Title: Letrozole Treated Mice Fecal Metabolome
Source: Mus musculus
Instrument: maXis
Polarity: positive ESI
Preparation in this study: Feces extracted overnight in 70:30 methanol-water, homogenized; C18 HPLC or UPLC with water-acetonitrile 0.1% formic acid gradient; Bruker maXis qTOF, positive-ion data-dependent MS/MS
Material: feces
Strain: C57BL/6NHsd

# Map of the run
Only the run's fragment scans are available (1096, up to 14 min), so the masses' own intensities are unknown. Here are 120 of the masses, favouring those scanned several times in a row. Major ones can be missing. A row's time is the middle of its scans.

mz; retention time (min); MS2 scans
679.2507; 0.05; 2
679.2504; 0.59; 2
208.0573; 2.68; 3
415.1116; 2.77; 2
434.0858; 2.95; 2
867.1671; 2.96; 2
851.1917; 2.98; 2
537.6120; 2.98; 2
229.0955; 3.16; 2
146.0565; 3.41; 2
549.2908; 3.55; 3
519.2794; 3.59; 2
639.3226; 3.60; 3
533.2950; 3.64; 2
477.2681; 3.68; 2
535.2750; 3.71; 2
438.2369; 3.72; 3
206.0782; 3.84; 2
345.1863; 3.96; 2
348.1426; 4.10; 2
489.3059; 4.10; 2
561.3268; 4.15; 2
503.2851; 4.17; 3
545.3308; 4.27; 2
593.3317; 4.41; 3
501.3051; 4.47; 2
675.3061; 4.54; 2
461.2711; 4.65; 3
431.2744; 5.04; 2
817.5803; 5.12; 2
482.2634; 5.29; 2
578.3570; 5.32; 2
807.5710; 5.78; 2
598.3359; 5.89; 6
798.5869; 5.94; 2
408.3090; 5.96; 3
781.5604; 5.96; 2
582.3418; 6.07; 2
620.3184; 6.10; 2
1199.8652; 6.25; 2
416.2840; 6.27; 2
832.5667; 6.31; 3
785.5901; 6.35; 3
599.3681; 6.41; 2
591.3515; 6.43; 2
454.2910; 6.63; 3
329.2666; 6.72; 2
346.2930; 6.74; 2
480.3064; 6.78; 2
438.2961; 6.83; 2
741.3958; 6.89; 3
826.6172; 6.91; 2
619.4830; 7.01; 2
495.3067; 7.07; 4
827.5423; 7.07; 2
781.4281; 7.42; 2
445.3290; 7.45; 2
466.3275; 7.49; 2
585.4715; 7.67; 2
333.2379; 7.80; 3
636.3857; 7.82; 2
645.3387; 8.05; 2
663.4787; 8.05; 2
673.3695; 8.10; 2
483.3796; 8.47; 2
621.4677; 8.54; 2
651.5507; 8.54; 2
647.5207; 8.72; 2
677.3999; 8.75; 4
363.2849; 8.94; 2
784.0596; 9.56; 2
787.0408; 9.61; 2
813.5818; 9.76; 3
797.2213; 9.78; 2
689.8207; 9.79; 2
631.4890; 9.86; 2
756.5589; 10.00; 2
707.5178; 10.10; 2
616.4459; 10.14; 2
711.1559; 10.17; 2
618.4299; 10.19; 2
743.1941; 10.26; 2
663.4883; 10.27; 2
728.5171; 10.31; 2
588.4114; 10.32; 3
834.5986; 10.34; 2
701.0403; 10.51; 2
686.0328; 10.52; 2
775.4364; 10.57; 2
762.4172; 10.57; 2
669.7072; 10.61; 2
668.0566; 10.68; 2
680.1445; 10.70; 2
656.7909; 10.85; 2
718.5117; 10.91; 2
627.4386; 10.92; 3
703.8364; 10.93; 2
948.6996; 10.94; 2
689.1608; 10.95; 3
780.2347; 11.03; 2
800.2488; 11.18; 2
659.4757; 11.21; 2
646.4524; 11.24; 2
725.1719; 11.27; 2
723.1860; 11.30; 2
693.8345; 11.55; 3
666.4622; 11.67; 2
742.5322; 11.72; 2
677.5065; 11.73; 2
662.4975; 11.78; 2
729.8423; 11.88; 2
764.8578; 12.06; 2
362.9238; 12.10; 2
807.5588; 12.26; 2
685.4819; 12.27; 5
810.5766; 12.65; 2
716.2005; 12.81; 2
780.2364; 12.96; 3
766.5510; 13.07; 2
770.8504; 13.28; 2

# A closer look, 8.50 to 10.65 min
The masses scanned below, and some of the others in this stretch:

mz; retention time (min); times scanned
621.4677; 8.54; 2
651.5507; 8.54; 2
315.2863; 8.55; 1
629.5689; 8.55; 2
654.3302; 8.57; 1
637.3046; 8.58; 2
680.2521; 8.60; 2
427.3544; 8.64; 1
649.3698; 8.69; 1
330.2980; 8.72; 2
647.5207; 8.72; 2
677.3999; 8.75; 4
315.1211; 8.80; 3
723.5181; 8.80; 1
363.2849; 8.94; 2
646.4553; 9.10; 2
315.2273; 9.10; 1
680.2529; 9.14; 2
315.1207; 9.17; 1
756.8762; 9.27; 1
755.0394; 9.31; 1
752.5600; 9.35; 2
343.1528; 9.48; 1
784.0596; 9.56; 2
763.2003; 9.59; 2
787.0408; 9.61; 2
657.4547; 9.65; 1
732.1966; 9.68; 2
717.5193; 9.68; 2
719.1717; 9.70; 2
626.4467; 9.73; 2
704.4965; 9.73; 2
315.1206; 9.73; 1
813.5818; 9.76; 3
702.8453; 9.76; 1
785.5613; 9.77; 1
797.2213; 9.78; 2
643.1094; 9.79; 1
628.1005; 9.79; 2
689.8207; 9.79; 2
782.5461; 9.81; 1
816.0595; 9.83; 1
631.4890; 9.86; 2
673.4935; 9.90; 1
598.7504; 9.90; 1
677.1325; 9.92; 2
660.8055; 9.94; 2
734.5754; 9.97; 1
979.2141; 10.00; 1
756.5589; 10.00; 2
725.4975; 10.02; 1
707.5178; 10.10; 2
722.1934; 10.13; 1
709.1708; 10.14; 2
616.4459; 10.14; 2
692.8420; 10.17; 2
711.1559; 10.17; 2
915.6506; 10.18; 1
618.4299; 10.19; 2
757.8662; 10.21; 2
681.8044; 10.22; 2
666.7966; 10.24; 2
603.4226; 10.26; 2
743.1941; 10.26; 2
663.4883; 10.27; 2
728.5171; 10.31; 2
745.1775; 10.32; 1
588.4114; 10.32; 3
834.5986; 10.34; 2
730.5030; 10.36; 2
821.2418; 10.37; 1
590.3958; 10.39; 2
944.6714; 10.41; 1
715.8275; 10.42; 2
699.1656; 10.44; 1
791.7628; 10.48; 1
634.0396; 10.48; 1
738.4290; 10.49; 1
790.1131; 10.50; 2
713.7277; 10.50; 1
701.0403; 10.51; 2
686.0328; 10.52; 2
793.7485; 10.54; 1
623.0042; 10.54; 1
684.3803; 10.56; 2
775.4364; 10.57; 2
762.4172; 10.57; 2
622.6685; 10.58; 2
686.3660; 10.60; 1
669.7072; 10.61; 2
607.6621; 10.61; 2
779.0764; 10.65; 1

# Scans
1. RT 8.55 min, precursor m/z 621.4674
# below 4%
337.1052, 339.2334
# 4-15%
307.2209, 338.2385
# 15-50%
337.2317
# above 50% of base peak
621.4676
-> Tentative composition C35H66NaO7+.
Annotated peaks:
307.2209: C17H32NaO3+
621.4676: C35H66NaO7+ (precursor)

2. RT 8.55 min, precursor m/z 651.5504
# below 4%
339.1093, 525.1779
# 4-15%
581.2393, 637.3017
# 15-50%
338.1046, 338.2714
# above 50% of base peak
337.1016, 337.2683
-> Ion formula C38H76NaO6+; adduct and structure open. Another ion of the same compound would help confirm this.

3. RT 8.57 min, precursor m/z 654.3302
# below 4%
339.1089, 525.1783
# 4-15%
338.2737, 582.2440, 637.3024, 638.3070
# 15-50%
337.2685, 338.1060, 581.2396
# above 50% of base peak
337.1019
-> Tentative composition C33H54NO8P2+.

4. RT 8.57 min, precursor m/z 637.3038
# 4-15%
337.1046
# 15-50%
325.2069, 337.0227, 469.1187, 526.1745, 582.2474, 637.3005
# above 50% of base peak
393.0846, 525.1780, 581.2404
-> Tentative composition C33H51O8P2+. Estimated probability 0.58.
Annotated peaks:
337.1046: C20H17O5+
393.0846: C15H23O8P2+
525.1780: C25H35O8P2+
581.2404: C29H43O8P2+
582.2474: C29H44O8P2+•
637.3005: C33H51O8P2+ (precursor)
Structure candidates for C33H50O8P2 [M+H]+, most likely first:
CC(C)(C)c1ccc(OP2(=O)OCC3(CO2)COP(=O)(Oc2ccc(C(C)(C)C)cc2C(C)(C)C)OC3)c(C(C)(C)C)c1 (0.47)
none of these (0.53)

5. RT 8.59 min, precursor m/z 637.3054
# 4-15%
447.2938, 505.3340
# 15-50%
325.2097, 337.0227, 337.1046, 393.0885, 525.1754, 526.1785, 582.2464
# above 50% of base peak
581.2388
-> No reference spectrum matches. Formula: undetermined. Neutral losses: C4H8 to 581.2388.

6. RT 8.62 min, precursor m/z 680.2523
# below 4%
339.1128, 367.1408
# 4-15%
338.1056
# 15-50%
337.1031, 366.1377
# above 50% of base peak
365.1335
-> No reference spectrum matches. Candidate ion formulas, none certain: C32H42NO15+ 0.34.

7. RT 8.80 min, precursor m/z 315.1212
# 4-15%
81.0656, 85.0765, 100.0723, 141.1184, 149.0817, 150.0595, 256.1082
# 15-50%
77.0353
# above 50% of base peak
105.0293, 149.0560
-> Tentative composition C18H19O5+. This spectrum alone may not be enough to confirm it. Some main peaks are unassigned, so the spectrum may be mixed.

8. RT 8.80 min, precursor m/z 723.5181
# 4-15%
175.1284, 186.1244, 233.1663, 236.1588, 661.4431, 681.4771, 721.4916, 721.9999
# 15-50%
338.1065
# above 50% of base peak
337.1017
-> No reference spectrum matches. Formula: undetermined.

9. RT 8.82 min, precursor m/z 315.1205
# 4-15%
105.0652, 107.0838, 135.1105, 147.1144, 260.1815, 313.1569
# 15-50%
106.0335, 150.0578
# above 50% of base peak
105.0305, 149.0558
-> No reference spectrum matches. Formula: undetermined. Low-mass fragments fit 135.1105 C5H15N2O2+, 107.0838 C8H11+.

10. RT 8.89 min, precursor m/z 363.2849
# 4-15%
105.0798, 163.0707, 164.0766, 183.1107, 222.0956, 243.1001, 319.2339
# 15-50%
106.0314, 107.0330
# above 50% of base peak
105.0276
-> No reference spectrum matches. Candidate ion formulas, none certain: C18H39N2O5+ 0.11.

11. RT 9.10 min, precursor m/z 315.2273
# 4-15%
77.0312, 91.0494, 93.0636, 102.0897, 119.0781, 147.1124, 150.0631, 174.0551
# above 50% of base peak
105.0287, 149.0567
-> Tentative composition C16H31N2O4+. This spectrum alone may not be enough to confirm it.

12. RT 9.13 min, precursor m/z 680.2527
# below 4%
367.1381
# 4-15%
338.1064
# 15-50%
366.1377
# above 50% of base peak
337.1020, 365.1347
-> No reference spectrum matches. Candidate ion formulas, none certain: C32H42NO15+ 0.32.

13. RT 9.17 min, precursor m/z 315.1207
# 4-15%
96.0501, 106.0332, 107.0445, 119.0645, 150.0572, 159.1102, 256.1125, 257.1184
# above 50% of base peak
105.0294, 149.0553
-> Ion formula C18H19O5+; adduct and structure open. A better scan would help confirm this. Some main peaks are unassigned, so the spectrum may be mixed.

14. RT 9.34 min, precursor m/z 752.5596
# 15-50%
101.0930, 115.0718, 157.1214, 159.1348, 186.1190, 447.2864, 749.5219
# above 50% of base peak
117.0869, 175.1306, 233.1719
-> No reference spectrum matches. Formula: undetermined. Low-mass fragments fit 157.1214 C9H17O2+.

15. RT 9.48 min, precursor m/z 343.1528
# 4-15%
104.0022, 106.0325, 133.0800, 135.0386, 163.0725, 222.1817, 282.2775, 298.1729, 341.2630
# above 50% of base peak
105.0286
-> Ion formula C20H23O5+; adduct and structure open. Some main peaks are unassigned, so the spectrum may be mixed.

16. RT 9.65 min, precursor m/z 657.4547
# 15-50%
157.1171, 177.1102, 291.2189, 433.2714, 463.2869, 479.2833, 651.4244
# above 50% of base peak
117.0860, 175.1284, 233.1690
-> Tentative composition C34H66NaO10+. This spectrum alone may not be enough to confirm it. Some main peaks are unassigned, so the spectrum may be mixed.

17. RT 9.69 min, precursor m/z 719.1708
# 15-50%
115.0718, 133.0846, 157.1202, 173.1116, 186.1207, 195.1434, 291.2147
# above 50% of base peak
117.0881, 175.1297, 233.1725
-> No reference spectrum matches. Formula: undetermined.

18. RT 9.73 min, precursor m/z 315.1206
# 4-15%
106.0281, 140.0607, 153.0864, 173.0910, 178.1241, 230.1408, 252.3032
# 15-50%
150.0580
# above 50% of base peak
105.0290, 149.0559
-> Ion formula C18H19O5+; adduct and structure open. A better scan would help confirm this. Some main peaks are unassigned, so the spectrum may be mixed.

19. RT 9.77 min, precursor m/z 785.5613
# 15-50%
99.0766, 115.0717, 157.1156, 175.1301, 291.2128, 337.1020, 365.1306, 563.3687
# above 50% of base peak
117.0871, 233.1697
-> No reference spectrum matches. Formula: undetermined.

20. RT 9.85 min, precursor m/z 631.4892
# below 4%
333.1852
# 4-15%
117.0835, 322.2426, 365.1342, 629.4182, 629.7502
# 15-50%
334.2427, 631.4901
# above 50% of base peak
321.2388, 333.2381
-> Likely formula C37H68O6 ([M+Na]+, ion C37H68NaO6+). Estimated probability 0.86.
Annotated peaks:
321.2388: C20H33O3+
631.4901: C37H68NaO6+ (precursor)
Structure candidates for C37H68O6 [M+Na]+, most likely first:
CCCCCCC(O)CC=CCCCCCCCC(=O)OCOC(=O)CCCCCCCC=CCC(O)CCCCCC (0.35)
CCCCCC=CCC(O)CCCCCCCCC(=O)OCOC(=O)CCCCCCCCC(O)CC=CCCCCC (0.06)
none of these (0.59)

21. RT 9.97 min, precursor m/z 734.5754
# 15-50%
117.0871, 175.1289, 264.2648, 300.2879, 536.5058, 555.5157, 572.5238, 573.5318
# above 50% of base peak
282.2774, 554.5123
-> Ion formula C40H80NO10+; adduct and structure open. A better scan would help confirm this.

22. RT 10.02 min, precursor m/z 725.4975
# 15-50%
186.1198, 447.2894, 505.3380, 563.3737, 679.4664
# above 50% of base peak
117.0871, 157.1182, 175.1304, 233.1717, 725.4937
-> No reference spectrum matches. Formula: undetermined.

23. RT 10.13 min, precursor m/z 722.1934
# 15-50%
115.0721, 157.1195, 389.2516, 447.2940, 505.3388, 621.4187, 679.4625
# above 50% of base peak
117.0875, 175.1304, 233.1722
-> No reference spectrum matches. Formula: undetermined.

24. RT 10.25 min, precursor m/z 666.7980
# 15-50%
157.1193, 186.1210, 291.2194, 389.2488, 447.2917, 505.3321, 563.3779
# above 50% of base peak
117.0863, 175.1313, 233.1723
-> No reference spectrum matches. Formula: undetermined.

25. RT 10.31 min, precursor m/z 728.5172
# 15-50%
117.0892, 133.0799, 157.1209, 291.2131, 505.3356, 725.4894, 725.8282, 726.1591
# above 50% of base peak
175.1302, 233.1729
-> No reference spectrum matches. Candidate ion formulas, none certain: C40H75NO8P+ 0.16. Low-mass fragments fit 157.1209 C9H17O2+.

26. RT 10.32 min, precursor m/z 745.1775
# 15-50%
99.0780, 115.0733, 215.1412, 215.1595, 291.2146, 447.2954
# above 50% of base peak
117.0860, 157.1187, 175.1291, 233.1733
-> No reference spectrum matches. Formula: undetermined.

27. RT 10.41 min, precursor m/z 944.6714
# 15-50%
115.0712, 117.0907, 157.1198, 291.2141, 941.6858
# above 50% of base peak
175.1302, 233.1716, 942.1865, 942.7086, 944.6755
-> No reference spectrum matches. Formula: undetermined. Low-mass fragments fit 117.0907 C6H13O2+.

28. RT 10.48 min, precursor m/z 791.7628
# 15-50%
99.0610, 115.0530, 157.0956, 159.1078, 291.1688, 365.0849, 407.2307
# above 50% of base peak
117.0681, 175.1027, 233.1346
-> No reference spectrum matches. Formula: undetermined. Low-mass fragments fit 117.0681 C9H9+, 115.0530 C9H7+.

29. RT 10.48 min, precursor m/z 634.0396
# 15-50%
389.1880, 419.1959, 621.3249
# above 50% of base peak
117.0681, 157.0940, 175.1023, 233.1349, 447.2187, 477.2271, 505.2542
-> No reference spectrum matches. Formula: undetermined. Low-mass fragments fit 117.0681 C9H9+.

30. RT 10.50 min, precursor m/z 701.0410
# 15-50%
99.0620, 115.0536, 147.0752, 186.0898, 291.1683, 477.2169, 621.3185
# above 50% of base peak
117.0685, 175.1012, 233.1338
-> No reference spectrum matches. Formula: undetermined. Low-mass fragments fit 117.0685 C9H9+, 115.0536 C9H7+.

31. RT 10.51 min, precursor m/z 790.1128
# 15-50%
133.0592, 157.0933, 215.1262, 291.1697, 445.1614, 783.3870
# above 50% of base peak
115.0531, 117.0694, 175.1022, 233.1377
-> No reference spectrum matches. Formula: undetermined. Low-mass fragments fit 117.0694 C9H9+, 115.0531 C9H7+.

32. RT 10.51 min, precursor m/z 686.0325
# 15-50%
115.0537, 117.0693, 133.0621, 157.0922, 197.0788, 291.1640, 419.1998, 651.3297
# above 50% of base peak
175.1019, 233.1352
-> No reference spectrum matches. Formula: undetermined. Low-mass fragments fit 117.0693 C9H9+, 115.0537 C9H7+.

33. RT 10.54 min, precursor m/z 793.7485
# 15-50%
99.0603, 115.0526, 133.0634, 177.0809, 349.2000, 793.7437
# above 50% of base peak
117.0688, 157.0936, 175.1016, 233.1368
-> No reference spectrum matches. Formula: undetermined. Low-mass fragments fit 117.0688 C9H9+, 115.0526 C9H7+.

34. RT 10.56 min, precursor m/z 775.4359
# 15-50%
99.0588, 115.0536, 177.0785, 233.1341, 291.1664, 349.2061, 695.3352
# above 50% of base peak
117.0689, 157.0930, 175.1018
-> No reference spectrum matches. Formula: undetermined. Low-mass fragments fit 117.0689 C9H9+, 115.0536 C9H7+.

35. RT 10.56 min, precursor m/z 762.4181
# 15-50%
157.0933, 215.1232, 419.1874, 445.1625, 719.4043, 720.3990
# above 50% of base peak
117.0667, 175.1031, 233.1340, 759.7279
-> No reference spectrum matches. Formula: undetermined. Neutral losses: C2H2O to 720.3990, HNCO to 719.4043.

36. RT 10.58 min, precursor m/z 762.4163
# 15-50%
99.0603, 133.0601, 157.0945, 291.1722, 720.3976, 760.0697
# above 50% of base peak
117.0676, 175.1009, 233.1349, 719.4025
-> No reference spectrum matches. Formula: undetermined. Neutral losses: C2H2O to 720.3976, HNCO to 719.4025.

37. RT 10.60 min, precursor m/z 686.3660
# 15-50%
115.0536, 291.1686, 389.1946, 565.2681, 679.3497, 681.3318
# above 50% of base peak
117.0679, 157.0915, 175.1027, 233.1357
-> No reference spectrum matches. Formula: undetermined. Low-mass fragments fit 117.0679 C9H9+, 115.0536 C9H7+.

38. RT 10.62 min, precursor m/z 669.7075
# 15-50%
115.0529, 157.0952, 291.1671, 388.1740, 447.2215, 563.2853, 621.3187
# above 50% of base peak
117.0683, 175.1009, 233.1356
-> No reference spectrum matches. Formula: undetermined. Low-mass fragments fit 117.0683 C9H9+, 115.0529 C9H7+.

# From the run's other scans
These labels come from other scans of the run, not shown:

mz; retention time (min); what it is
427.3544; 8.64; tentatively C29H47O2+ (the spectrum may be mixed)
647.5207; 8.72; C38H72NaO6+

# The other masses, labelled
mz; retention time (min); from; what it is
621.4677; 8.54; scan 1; tentatively C35H66NaO7+
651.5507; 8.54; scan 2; probably C38H76NaO6+
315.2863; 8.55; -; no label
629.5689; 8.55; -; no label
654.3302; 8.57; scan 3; tentatively C33H54NO8P2+
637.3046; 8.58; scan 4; tentatively C33H51O8P2+
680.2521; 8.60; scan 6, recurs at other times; no label (perhaps background, or a peak's tail)
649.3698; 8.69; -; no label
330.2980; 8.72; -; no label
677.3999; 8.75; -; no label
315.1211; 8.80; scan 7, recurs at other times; tentatively C18H19O5+ (the spectrum may be mixed) (perhaps background, or a peak's tail)
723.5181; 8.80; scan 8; no label
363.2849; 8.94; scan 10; no label
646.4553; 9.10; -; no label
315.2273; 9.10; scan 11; tentatively C16H31N2O4+
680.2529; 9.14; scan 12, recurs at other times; no label (perhaps background, or a peak's tail)
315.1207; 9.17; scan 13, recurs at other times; probably C18H19O5+ (the spectrum may be mixed) (perhaps background, or a peak's tail)
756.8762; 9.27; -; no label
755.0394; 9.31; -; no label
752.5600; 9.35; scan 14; no label
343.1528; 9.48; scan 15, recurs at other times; probably C20H23O5+ (the spectrum may be mixed) (perhaps background, or a peak's tail)
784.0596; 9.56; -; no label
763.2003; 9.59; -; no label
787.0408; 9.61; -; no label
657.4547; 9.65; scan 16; tentatively C34H66NaO10+ (the spectrum may be mixed)
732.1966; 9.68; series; probably a PEG-type polymer or detergent, one of a series 44.026 Da apart in neutral mass
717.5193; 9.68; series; probably a PEG-type polymer or detergent, one of a series 44.026 Da apart in neutral mass
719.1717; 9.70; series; probably a PEG-type polymer or detergent, one of a series 44.026 Da apart in neutral mass
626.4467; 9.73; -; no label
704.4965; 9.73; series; probably a PEG-type polymer or detergent, one of a series 44.026 Da apart in neutral mass
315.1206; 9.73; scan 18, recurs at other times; probably C18H19O5+ (the spectrum may be mixed) (perhaps background, or a peak's tail)
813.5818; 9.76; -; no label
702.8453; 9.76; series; probably a PEG-type polymer or detergent, one of a series 44.026 Da apart in neutral mass
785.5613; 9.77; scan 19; no label
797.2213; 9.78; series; probably a PEG-type polymer or detergent, one of a series 44.026 Da apart in neutral mass
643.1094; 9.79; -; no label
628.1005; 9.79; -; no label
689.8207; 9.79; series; probably a PEG-type polymer or detergent, one of a series 44.026 Da apart in neutral mass
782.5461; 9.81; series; probably a PEG-type polymer or detergent, one of a series 44.026 Da apart in neutral mass
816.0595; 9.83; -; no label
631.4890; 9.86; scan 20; probably C37H68O6 [M+Na]+
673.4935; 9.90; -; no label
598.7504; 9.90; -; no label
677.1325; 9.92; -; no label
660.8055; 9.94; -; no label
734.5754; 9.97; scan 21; probably C40H80NO10+
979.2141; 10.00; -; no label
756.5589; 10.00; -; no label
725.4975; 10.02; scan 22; no label
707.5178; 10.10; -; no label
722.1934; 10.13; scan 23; no label
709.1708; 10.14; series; probably a PEG-type polymer or detergent, one of a series 44.026 Da apart in neutral mass
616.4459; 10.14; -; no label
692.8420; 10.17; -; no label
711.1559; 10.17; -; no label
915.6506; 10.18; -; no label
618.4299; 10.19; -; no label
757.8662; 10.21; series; probably a PEG-type polymer or detergent, one of a series 44.026 Da apart in neutral mass
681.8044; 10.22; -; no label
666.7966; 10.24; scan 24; no label
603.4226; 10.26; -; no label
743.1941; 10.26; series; probably a PEG-type polymer or detergent, one of a series 44.026 Da apart in neutral mass
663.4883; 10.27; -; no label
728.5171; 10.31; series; probably a PEG-type polymer or detergent, one of a series 44.026 Da apart in neutral mass
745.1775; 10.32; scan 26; no label
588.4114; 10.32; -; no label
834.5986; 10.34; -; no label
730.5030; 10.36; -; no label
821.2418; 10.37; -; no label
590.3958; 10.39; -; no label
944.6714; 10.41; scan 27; no label
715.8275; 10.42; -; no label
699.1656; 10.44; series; probably a PEG-type polymer or detergent, one of a series 44.026 Da apart in neutral mass
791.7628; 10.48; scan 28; no label
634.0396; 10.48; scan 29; no label
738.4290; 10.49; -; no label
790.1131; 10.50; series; probably a PEG-type polymer or detergent, one of a series 44.026 Da apart in neutral mass
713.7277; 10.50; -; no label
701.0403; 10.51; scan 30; no label
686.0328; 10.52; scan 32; no label
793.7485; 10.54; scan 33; no label
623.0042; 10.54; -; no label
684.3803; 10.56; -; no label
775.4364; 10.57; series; probably a PEG-type polymer or detergent, one of a series 44.026 Da apart in neutral mass
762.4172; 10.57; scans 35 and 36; no label
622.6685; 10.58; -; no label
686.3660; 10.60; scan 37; no label
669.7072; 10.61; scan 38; no label
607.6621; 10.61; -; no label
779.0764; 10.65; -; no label